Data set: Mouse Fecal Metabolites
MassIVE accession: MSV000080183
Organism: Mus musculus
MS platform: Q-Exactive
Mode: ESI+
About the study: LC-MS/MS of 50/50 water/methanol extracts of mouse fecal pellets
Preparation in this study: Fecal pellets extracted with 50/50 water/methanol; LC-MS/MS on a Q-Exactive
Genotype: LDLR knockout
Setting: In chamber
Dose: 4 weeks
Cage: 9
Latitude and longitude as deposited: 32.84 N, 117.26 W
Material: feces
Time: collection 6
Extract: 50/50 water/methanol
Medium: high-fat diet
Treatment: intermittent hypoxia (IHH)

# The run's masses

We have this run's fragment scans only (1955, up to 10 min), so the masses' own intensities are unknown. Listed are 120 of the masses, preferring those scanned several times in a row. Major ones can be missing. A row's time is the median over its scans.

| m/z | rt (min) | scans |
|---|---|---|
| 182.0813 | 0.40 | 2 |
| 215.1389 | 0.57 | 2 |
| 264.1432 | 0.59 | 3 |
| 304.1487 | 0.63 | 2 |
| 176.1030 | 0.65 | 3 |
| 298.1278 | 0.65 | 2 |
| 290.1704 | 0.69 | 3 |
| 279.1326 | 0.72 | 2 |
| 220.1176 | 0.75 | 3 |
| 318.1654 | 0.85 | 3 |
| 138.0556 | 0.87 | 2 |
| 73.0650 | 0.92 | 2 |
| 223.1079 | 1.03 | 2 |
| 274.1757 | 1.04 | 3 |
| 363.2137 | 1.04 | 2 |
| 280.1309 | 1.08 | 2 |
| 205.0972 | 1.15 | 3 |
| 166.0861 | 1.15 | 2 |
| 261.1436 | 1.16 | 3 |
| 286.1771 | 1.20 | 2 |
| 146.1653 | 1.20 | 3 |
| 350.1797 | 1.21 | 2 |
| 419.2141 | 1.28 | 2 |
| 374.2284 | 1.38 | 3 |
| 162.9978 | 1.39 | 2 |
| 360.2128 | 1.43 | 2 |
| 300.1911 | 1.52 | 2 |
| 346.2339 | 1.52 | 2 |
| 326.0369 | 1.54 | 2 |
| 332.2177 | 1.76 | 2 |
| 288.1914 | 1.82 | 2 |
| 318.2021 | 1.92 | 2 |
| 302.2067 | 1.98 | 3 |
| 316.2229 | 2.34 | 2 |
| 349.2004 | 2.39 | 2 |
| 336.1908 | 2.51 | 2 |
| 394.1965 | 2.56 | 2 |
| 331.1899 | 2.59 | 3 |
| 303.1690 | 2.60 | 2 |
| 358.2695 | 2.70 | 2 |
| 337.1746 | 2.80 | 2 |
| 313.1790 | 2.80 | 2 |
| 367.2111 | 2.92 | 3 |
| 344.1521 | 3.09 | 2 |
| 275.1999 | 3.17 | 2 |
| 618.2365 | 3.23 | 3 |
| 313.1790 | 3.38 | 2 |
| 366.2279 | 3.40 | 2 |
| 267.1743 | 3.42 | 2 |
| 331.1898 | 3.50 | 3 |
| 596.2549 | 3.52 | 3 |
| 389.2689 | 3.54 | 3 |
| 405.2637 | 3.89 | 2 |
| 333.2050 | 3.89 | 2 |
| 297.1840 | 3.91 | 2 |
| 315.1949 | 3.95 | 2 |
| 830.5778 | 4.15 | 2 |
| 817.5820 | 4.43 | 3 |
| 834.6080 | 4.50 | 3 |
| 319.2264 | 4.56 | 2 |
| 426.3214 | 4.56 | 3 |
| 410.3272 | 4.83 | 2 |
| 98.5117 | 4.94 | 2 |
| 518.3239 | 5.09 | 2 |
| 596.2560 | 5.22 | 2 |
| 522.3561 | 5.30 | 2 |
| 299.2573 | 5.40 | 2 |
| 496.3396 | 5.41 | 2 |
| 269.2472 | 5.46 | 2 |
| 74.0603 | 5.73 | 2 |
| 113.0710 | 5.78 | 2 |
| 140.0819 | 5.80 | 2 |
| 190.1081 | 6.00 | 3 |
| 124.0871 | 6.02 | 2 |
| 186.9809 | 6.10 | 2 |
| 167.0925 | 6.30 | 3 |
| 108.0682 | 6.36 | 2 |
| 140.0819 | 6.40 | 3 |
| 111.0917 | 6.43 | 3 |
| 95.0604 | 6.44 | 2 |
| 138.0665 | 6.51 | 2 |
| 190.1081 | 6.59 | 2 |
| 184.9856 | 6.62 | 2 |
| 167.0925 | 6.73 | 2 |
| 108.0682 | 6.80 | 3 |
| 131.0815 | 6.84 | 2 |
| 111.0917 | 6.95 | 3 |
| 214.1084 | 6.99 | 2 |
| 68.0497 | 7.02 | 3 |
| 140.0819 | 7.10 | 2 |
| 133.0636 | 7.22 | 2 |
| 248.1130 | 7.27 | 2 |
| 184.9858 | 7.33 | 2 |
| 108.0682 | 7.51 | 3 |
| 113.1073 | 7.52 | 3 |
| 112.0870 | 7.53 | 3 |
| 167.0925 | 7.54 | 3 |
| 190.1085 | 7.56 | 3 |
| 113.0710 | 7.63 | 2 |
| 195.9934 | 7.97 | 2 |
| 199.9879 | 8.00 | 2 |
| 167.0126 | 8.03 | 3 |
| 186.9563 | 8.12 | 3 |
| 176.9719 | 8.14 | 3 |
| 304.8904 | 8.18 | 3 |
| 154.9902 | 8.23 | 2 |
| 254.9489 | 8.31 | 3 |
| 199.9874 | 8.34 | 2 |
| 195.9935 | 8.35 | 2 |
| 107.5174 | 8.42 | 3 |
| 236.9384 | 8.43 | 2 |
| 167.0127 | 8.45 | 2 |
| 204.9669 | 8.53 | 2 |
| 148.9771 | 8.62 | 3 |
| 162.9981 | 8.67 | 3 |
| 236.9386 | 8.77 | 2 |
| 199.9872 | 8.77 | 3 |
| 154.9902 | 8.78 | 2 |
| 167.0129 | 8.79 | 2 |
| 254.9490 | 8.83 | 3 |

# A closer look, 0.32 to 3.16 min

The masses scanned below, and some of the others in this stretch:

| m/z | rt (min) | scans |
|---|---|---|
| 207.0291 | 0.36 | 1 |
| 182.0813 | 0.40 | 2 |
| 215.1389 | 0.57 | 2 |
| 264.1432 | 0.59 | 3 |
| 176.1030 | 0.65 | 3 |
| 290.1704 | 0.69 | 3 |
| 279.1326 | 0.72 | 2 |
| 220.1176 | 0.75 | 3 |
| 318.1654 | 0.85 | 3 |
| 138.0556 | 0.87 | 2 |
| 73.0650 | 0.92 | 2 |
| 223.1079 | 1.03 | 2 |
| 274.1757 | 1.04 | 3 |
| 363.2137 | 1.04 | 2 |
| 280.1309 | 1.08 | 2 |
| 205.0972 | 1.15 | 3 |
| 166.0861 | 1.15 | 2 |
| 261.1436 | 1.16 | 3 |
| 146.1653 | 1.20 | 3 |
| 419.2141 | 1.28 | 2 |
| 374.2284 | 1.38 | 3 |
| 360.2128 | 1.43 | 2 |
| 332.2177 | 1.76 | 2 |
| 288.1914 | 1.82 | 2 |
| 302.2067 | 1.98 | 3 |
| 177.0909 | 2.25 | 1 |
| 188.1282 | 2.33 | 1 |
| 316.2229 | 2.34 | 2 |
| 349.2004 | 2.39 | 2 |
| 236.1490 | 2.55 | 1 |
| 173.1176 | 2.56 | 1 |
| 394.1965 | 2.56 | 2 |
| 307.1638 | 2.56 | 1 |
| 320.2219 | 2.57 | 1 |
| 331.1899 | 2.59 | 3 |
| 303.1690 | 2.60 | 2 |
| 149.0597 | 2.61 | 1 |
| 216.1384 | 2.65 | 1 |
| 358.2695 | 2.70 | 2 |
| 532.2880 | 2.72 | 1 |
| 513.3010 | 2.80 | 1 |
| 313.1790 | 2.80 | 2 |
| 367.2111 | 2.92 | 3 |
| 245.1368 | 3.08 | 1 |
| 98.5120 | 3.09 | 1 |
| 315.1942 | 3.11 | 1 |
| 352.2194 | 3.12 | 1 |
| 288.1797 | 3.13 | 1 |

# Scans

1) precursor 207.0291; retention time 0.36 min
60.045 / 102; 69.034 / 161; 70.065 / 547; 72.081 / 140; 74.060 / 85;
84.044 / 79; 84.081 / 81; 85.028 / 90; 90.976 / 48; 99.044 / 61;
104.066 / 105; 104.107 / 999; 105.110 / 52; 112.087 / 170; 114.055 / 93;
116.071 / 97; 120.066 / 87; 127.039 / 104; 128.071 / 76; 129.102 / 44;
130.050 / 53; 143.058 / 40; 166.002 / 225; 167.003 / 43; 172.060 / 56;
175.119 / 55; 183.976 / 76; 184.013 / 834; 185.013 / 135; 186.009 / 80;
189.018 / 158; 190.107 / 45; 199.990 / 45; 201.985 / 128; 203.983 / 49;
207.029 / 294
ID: Losses from the precursor: H2O to 189.018. Fragments with one fitting formula: 130.050 C5H8NO3+, 85.028 C4H5O2+, 74.060 C3H8NO+, 60.045 C2H6NO+. No formula scored well. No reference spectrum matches.

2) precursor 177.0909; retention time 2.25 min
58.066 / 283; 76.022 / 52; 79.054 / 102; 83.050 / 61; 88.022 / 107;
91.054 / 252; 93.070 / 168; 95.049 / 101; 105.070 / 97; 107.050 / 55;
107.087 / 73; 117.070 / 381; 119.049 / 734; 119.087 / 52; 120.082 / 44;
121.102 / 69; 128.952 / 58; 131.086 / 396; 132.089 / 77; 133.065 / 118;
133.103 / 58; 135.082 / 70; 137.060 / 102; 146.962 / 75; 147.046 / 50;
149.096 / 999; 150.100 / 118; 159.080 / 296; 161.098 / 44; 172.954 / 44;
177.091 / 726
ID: Ion formula C11H13O2+; adduct and structure open.
Annotated peaks: 79.054 C6H7+ (C5H6O2 lost); 83.050 C5H7O+ (C6H6O lost); 91.054 C7H7+ (C4H6O2 lost); 93.070 C7H9+ (C4H4O2 lost); 95.049 C6H7O+ (C5H6O lost); 105.070 C8H9+ (C3H4O2 lost); 107.050 C7H7O+ (C4H6O lost); 107.087 C8H11+ (C3H2O2 lost); 117.070 C9H9+ (C2H4O2 lost); 119.049 C8H7O+ (C3H6O lost); 131.086 C10H11+ (CH2O2 lost); 133.065 C9H9O+ (C2H4O lost); 137.060 C8H9O2+ (C3H4 lost); 149.096 C10H13O+ (CO lost); 159.080 C11H11O+ (H2O lost); 177.091 precursor

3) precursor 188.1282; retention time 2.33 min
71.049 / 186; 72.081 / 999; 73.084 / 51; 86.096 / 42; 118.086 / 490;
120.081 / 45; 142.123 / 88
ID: C9H18NO3+; most likely C9H17NO3 as [M+H]+. No structure assigned. Likely class: Carboxylic acids and derivatives.
Annotated peaks: 71.049 C4H7O+; 72.081 C4H10N+; 86.096 C5H12N+; 118.086 C5H12NO2+ (C4H6O lost); 120.081 C8H10N+; 142.123 C8H16NO+ (CH2O2 lost)
Candidates for C9H17NO3 [M+H]+, with the chance of each: 2-(butanoylamino)pentanoic acid, CCCC(=O)NC(CCC)C(=O)O 6%; 3-methyl-2-(2-methylpropanoylamino)butanoic acid, CC(C)C(=O)NC(C(=O)O)C(C)C 6%; Val-C4:0, CCCC(=O)NC(C(=O)O)C(C)C (in silico) 4%; none of these 84%

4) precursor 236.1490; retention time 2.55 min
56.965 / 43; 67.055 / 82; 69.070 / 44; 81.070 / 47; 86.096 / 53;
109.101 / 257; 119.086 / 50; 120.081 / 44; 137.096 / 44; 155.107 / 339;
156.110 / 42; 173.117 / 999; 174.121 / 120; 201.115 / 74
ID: C10H22NO5+; most likely C10H18O5 as [M+NH4]+. No structure assigned.
Annotated peaks: 67.055 C5H7+; 69.070 C5H9+; 81.070 C6H9+; 109.101 C8H13+; 119.086 C9H11+; 137.096 C9H13O+; 155.107 C9H15O2+; 173.117 C9H17O3+ (CH5NO2 lost)
Candidates for C10H18O5 [M+NH4]+, with the chance of each: 2-Hydroxydecanedioic acid, O=C(O)CCCCCCCC(O)C(=O)O 24%; none of these 76%

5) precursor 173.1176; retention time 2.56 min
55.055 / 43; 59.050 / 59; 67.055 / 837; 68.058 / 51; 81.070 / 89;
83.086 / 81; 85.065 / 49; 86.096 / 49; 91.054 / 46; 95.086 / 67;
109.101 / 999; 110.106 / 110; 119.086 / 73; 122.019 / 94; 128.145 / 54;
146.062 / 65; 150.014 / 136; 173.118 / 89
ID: Ion formula C9H17O3+; adduct and structure open. Possibly formed in the source.
Annotated peaks: 55.055 C4H7+; 59.050 C3H7O+; 67.055 C5H7+; 81.070 C6H9+ (C3H8O3 lost); 83.086 C6H11+ (C3H6O3 lost); 85.065 C5H9O+ (C4H8O2 lost); 91.054 C7H7+; 95.086 C7H11+ (C2H6O3 lost); 109.101 C8H13+ (CH2O2 + H2O lost); 119.086 C9H11+ (3 H2O lost); 173.118 precursor

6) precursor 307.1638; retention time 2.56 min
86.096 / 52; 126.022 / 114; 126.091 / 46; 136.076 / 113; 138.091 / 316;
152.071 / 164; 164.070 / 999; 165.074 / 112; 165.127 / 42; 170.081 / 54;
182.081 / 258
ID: Ion formula C16H23N2O4+; adduct and structure open.
Annotated peaks: 86.096 C5H12N+; 126.091 C7H12NO+; 136.076 C8H10NO+; 138.091 C8H12NO+; 152.071 C8H10NO2+; 164.070 C9H10NO2+; 165.127 C11H17O+; 170.081 C8H12NO3+; 182.081 C9H12NO3+

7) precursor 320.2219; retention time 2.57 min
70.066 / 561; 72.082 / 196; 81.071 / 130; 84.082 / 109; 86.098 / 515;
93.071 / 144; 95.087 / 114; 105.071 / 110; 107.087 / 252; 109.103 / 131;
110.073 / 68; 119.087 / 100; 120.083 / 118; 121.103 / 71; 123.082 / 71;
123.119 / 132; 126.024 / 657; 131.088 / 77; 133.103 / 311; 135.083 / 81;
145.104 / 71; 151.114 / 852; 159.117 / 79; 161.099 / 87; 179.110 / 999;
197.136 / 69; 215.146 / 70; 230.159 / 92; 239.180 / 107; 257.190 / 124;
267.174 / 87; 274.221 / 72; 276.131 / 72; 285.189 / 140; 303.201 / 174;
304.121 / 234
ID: Fragments with one fitting formula: 159.117 C12H15+, 86.098 C5H12N+, 84.082 C5H10N+, 81.071 C6H9+, 72.082 C4H10N+, 70.066 C4H8N+. No formula scored well. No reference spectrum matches.

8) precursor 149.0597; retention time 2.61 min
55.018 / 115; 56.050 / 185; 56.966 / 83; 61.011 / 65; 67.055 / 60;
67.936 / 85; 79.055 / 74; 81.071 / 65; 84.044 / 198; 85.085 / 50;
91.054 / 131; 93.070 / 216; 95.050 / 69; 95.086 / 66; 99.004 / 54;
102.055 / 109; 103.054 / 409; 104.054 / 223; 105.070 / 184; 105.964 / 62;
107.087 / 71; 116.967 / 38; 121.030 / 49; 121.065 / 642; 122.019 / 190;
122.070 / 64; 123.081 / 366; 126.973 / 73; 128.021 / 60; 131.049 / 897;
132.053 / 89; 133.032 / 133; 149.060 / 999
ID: Ion formula C9H9O2+; adduct and structure open.
Annotated peaks: 55.018 C3H3O+ (C6H6O lost); 67.055 C5H7+ (C4H2O2 lost); 79.055 C6H7+ (C3H2O2 lost); 91.054 C7H7+ (C2H2O2 lost); 93.070 C7H9+ (C2O2 lost); 95.050 C6H7O+ (C3H2O lost); 103.054 C8H7+ (CH2O2 lost); 105.070 C8H9+ (CO2 lost); 121.065 C8H9O+ (CO lost); 131.049 C9H7O+ (H2O lost); 149.060 precursor
Candidates for C9H8O2 [M+H]+, with the chance of each: 3H-indene-1,6-diol, OC1=CCc2ccc(O)cc21 7%; 1H-indene-1,6-diol, Oc1ccc2c(c1)C(O)C=C2 4%; none of these 89%

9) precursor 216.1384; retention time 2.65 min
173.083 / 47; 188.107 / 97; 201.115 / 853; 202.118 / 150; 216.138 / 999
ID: C14H18NO+; most likely C14H17NO as [M+H]+. No structure assigned.
Annotated peaks: 188.107 C12H14NO+ (C2H4 lost); 201.115 C13H15NO+•; 216.138 precursor
Candidates for C14H17NO [M+H]+, with the chance of each: 6-methoxy-4a-methyl-1,2,3,4-tetrahydrocarbazole, COc1ccc2c(c1)C1(C)CCCCC1=N2 6%; 7-methoxy-9-methyl-1,2,3,4-tetrahydrocarbazole, COc1ccc2c3c(n(C)c2c1)CCCC3 5%; 8-methoxy-5-methyl-2,3,4,9-tetrahydro-1H-carbazole, COc1ccc(C)c2c3c([nH]c12)CCCC3 5%; COc1cc2c3c(c1)c(C)c(C)n3CCC2 4%; 8-methoxy-9-methyl-1,2,3,4-tetrahydrocarbazole, COc1cccc2c3c(n(C)c12)CCCC3 4%; none of these 76%

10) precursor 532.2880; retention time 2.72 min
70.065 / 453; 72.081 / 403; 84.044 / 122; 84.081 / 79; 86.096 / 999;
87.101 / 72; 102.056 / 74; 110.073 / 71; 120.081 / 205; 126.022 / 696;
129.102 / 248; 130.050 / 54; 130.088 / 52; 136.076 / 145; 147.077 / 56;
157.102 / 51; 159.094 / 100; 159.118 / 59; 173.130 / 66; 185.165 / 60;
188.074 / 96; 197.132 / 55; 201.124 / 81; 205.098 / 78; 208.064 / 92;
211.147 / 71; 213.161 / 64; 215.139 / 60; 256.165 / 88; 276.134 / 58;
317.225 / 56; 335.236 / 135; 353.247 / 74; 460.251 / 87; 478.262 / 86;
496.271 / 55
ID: Fragments with one fitting formula: 159.118 C12H15+, 157.102 C12H13+, 130.050 C5H8NO3+, 120.081 C8H10N+, 102.056 C4H8NO2+, 86.096 C5H12N+, 84.081 C5H10N+, 84.044 C4H6NO+, 72.081 C4H10N+, 70.065 C4H8N+. No formula scored well. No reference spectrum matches.

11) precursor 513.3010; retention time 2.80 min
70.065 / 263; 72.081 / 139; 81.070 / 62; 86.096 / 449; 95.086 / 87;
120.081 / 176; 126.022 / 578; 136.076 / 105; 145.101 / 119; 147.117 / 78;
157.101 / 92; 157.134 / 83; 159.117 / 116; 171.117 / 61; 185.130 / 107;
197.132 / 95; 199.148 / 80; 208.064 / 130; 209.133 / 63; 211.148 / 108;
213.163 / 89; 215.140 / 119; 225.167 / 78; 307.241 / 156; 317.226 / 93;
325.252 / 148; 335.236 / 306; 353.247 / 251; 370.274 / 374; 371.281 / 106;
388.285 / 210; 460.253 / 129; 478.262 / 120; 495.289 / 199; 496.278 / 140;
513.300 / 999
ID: Tentative composition C26H45N2O6S+.
Annotated peaks: 70.065 C4H8N+; 72.081 C4H10N+; 81.070 C6H9+; 86.096 C5H12N+; 95.086 C7H11+; 120.081 C8H10N+; 126.022 C2H8NO3S+; 136.076 C8H10NO+; 145.101 C11H13+; 147.117 C11H15+; 157.101 C12H13+; 157.134 C8H17N2O+; 159.117 C12H15+; 171.117 C13H15+; 197.132 C15H17+; 199.148 C15H19+; 208.064 C7H14NO4S+; 211.148 C16H19+; 213.163 C16H21+; 215.140 C10H19N2O3+; 225.167 C14H25S+; 325.252 C23H33O+; 370.274 C24H36NO2+; 371.281 C21H39O5+; 388.285 C24H38NO3+; 460.253 C26H38NO4S+ (2 H2O + NH3 lost); 478.262 C26H40NO5S+ (H2O + NH3 lost); 495.289 C26H43N2O5S+ (H2O lost); 513.300 precursor

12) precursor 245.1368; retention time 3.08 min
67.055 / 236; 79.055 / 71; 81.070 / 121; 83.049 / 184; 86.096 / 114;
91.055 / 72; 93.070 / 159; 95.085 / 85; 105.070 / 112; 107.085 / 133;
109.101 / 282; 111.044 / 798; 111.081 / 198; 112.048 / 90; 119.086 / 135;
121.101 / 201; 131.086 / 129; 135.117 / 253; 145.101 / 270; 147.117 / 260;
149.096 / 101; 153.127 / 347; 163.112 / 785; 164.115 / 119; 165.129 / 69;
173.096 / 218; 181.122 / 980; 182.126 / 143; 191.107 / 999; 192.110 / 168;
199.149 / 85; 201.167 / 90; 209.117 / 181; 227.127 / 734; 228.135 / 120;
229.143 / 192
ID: Losses from the precursor: H2O to 227.127. Fragments with one fitting formula: 147.117 C11H15+, 145.101 C11H13+, 135.117 C10H15+, 131.086 C10H11+, 121.101 C9H13+, 119.086 C9H11+, 109.101 C8H13+, 107.085 C8H11+, 105.070 C8H9+, 95.085 C7H11+, 93.070 C7H9+, 91.055 C7H7+, 86.096 C5H12N+, 81.070 C6H9+, 79.055 C6H7+, 67.055 C5H7+. No formula scored well. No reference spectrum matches.

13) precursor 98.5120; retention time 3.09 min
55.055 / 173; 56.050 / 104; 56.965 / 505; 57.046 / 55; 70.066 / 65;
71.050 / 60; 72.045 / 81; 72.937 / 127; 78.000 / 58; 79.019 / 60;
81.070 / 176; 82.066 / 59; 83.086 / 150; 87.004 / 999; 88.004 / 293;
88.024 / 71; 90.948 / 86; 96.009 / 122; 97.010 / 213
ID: No formula scored well. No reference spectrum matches.

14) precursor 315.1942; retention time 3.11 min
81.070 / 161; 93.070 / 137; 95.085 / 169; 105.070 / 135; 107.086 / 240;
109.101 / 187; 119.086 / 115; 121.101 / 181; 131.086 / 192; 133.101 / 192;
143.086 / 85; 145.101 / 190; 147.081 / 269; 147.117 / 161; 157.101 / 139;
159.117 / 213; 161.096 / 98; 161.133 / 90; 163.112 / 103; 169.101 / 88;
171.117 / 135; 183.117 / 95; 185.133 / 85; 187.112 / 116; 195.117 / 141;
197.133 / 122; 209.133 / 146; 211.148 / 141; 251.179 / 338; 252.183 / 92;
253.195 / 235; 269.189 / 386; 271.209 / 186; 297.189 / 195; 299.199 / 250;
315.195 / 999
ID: Ion formula C18H28NaO3+; adduct and structure open. Another ion of the same compound would help confirm this.
Annotated peaks: 81.070 C6H9+; 93.070 C7H9+; 95.085 C7H11+; 105.070 C8H9+; 107.086 C8H11+; 109.101 C8H13+; 119.086 C9H11+; 121.101 C9H13+; 131.086 C10H11+; 133.101 C10H13+; 143.086 C11H11+; 145.101 C11H13+; 147.081 C10H11O+; 147.117 C11H15+; 157.101 C12H13+; 159.117 C12H15+; 161.096 C11H13O+; 161.133 C12H17+; 163.112 C11H15O+; 169.101 C13H13+; 171.117 C13H15+; 185.133 C14H17+; 187.112 C13H15O+; 195.117 C15H15+; 197.133 C15H17+; 209.133 C16H17+; 211.148 C16H19+; 269.189 C17H26NaO+ (CH2O2 lost); 315.195 precursor

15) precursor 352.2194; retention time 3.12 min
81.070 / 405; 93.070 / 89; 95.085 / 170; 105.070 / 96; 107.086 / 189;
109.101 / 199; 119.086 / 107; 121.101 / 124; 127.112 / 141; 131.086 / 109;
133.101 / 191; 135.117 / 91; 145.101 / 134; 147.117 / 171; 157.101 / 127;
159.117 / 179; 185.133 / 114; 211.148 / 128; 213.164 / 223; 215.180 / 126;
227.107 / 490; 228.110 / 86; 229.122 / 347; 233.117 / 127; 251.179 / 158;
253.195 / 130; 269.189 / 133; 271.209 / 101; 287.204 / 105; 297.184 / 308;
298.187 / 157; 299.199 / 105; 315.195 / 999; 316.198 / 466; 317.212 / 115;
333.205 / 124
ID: Reads as calcium adduct ion (CaC15H38NO3S+).

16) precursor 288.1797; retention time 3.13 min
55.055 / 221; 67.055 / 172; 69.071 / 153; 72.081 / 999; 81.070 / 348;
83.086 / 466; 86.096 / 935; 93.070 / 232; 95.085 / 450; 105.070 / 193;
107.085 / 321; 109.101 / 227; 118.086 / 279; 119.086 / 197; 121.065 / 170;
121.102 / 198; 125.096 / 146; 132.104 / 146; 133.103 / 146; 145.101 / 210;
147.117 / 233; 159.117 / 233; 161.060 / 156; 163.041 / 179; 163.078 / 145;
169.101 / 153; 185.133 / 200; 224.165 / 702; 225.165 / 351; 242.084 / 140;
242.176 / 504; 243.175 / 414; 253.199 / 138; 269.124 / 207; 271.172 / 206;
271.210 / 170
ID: Tentative composition C14H26NO5+.
Annotated peaks: 55.055 C4H7+; 67.055 C5H7+; 69.071 C5H9+; 72.081 C4H10N+; 81.070 C6H9+; 83.086 C6H11+; 86.096 C5H12N+; 93.070 C7H9+; 95.085 C7H11+; 105.070 C8H9+; 107.085 C8H11+; 109.101 C8H13+; 118.086 C5H12NO2+; 119.086 C9H11+; 121.065 C8H9O+; 121.102 C9H13+; 125.096 C8H13O+; 145.101 C11H13+; 147.117 C11H15+; 159.117 C12H15+; 169.101 C13H13+; 224.165 C13H22NO2+ (CH2O2 + H2O lost); 242.176 C13H24NO3+ (CH2O2 lost)

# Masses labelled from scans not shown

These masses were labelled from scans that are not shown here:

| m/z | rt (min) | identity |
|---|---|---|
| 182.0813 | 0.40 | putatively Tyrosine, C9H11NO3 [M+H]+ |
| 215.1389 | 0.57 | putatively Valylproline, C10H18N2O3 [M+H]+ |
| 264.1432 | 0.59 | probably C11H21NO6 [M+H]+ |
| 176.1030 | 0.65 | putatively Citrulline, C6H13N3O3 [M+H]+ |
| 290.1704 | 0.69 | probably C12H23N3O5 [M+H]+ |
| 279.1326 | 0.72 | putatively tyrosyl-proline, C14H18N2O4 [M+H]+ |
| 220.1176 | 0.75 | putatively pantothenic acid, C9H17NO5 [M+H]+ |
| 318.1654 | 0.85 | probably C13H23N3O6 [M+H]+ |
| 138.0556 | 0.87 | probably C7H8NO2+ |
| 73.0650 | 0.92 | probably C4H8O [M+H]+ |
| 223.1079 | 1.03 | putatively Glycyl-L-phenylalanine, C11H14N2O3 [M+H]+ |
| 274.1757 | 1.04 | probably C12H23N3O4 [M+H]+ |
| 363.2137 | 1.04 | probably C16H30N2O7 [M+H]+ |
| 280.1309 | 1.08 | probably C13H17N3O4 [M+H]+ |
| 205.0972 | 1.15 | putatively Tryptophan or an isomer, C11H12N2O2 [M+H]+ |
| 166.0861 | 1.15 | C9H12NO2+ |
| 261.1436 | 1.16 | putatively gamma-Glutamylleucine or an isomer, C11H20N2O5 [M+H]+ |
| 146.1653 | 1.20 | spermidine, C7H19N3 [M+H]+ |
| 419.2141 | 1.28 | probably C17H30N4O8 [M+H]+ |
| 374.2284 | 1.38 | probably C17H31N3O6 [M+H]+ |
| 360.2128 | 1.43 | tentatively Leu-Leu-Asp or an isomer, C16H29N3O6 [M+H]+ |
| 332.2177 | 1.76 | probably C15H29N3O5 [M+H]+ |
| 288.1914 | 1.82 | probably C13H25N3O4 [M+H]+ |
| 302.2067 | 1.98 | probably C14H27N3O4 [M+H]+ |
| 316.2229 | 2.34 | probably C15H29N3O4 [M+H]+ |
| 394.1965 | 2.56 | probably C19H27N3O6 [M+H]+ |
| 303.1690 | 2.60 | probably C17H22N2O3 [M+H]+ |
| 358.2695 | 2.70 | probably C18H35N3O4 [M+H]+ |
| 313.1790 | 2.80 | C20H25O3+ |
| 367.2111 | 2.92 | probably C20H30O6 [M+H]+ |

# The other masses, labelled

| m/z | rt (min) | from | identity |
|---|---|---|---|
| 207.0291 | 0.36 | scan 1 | unknown |
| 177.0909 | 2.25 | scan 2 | C11H13O2+ |
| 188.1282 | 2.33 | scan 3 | probably C9H17NO3 [M+H]+ |
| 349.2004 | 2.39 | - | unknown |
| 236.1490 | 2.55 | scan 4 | probably C10H18O5 [M+NH4]+ |
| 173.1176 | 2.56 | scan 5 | C9H17O3+ |
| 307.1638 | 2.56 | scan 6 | C16H23N2O4+ |
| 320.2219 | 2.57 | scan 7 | unknown |
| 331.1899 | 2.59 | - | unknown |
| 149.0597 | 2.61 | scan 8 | C9H9O2+ |
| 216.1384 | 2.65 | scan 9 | probably C14H17NO [M+H]+ |
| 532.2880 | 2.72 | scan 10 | unknown |
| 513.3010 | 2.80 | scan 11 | tentatively C26H45N2O6S+ |
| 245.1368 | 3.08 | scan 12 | unknown |
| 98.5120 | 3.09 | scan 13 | unknown |
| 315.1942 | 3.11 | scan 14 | probably C18H28NaO3+ |
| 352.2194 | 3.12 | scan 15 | probably a calcium adduct ion |
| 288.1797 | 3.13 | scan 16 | tentatively C14H26NO5+ |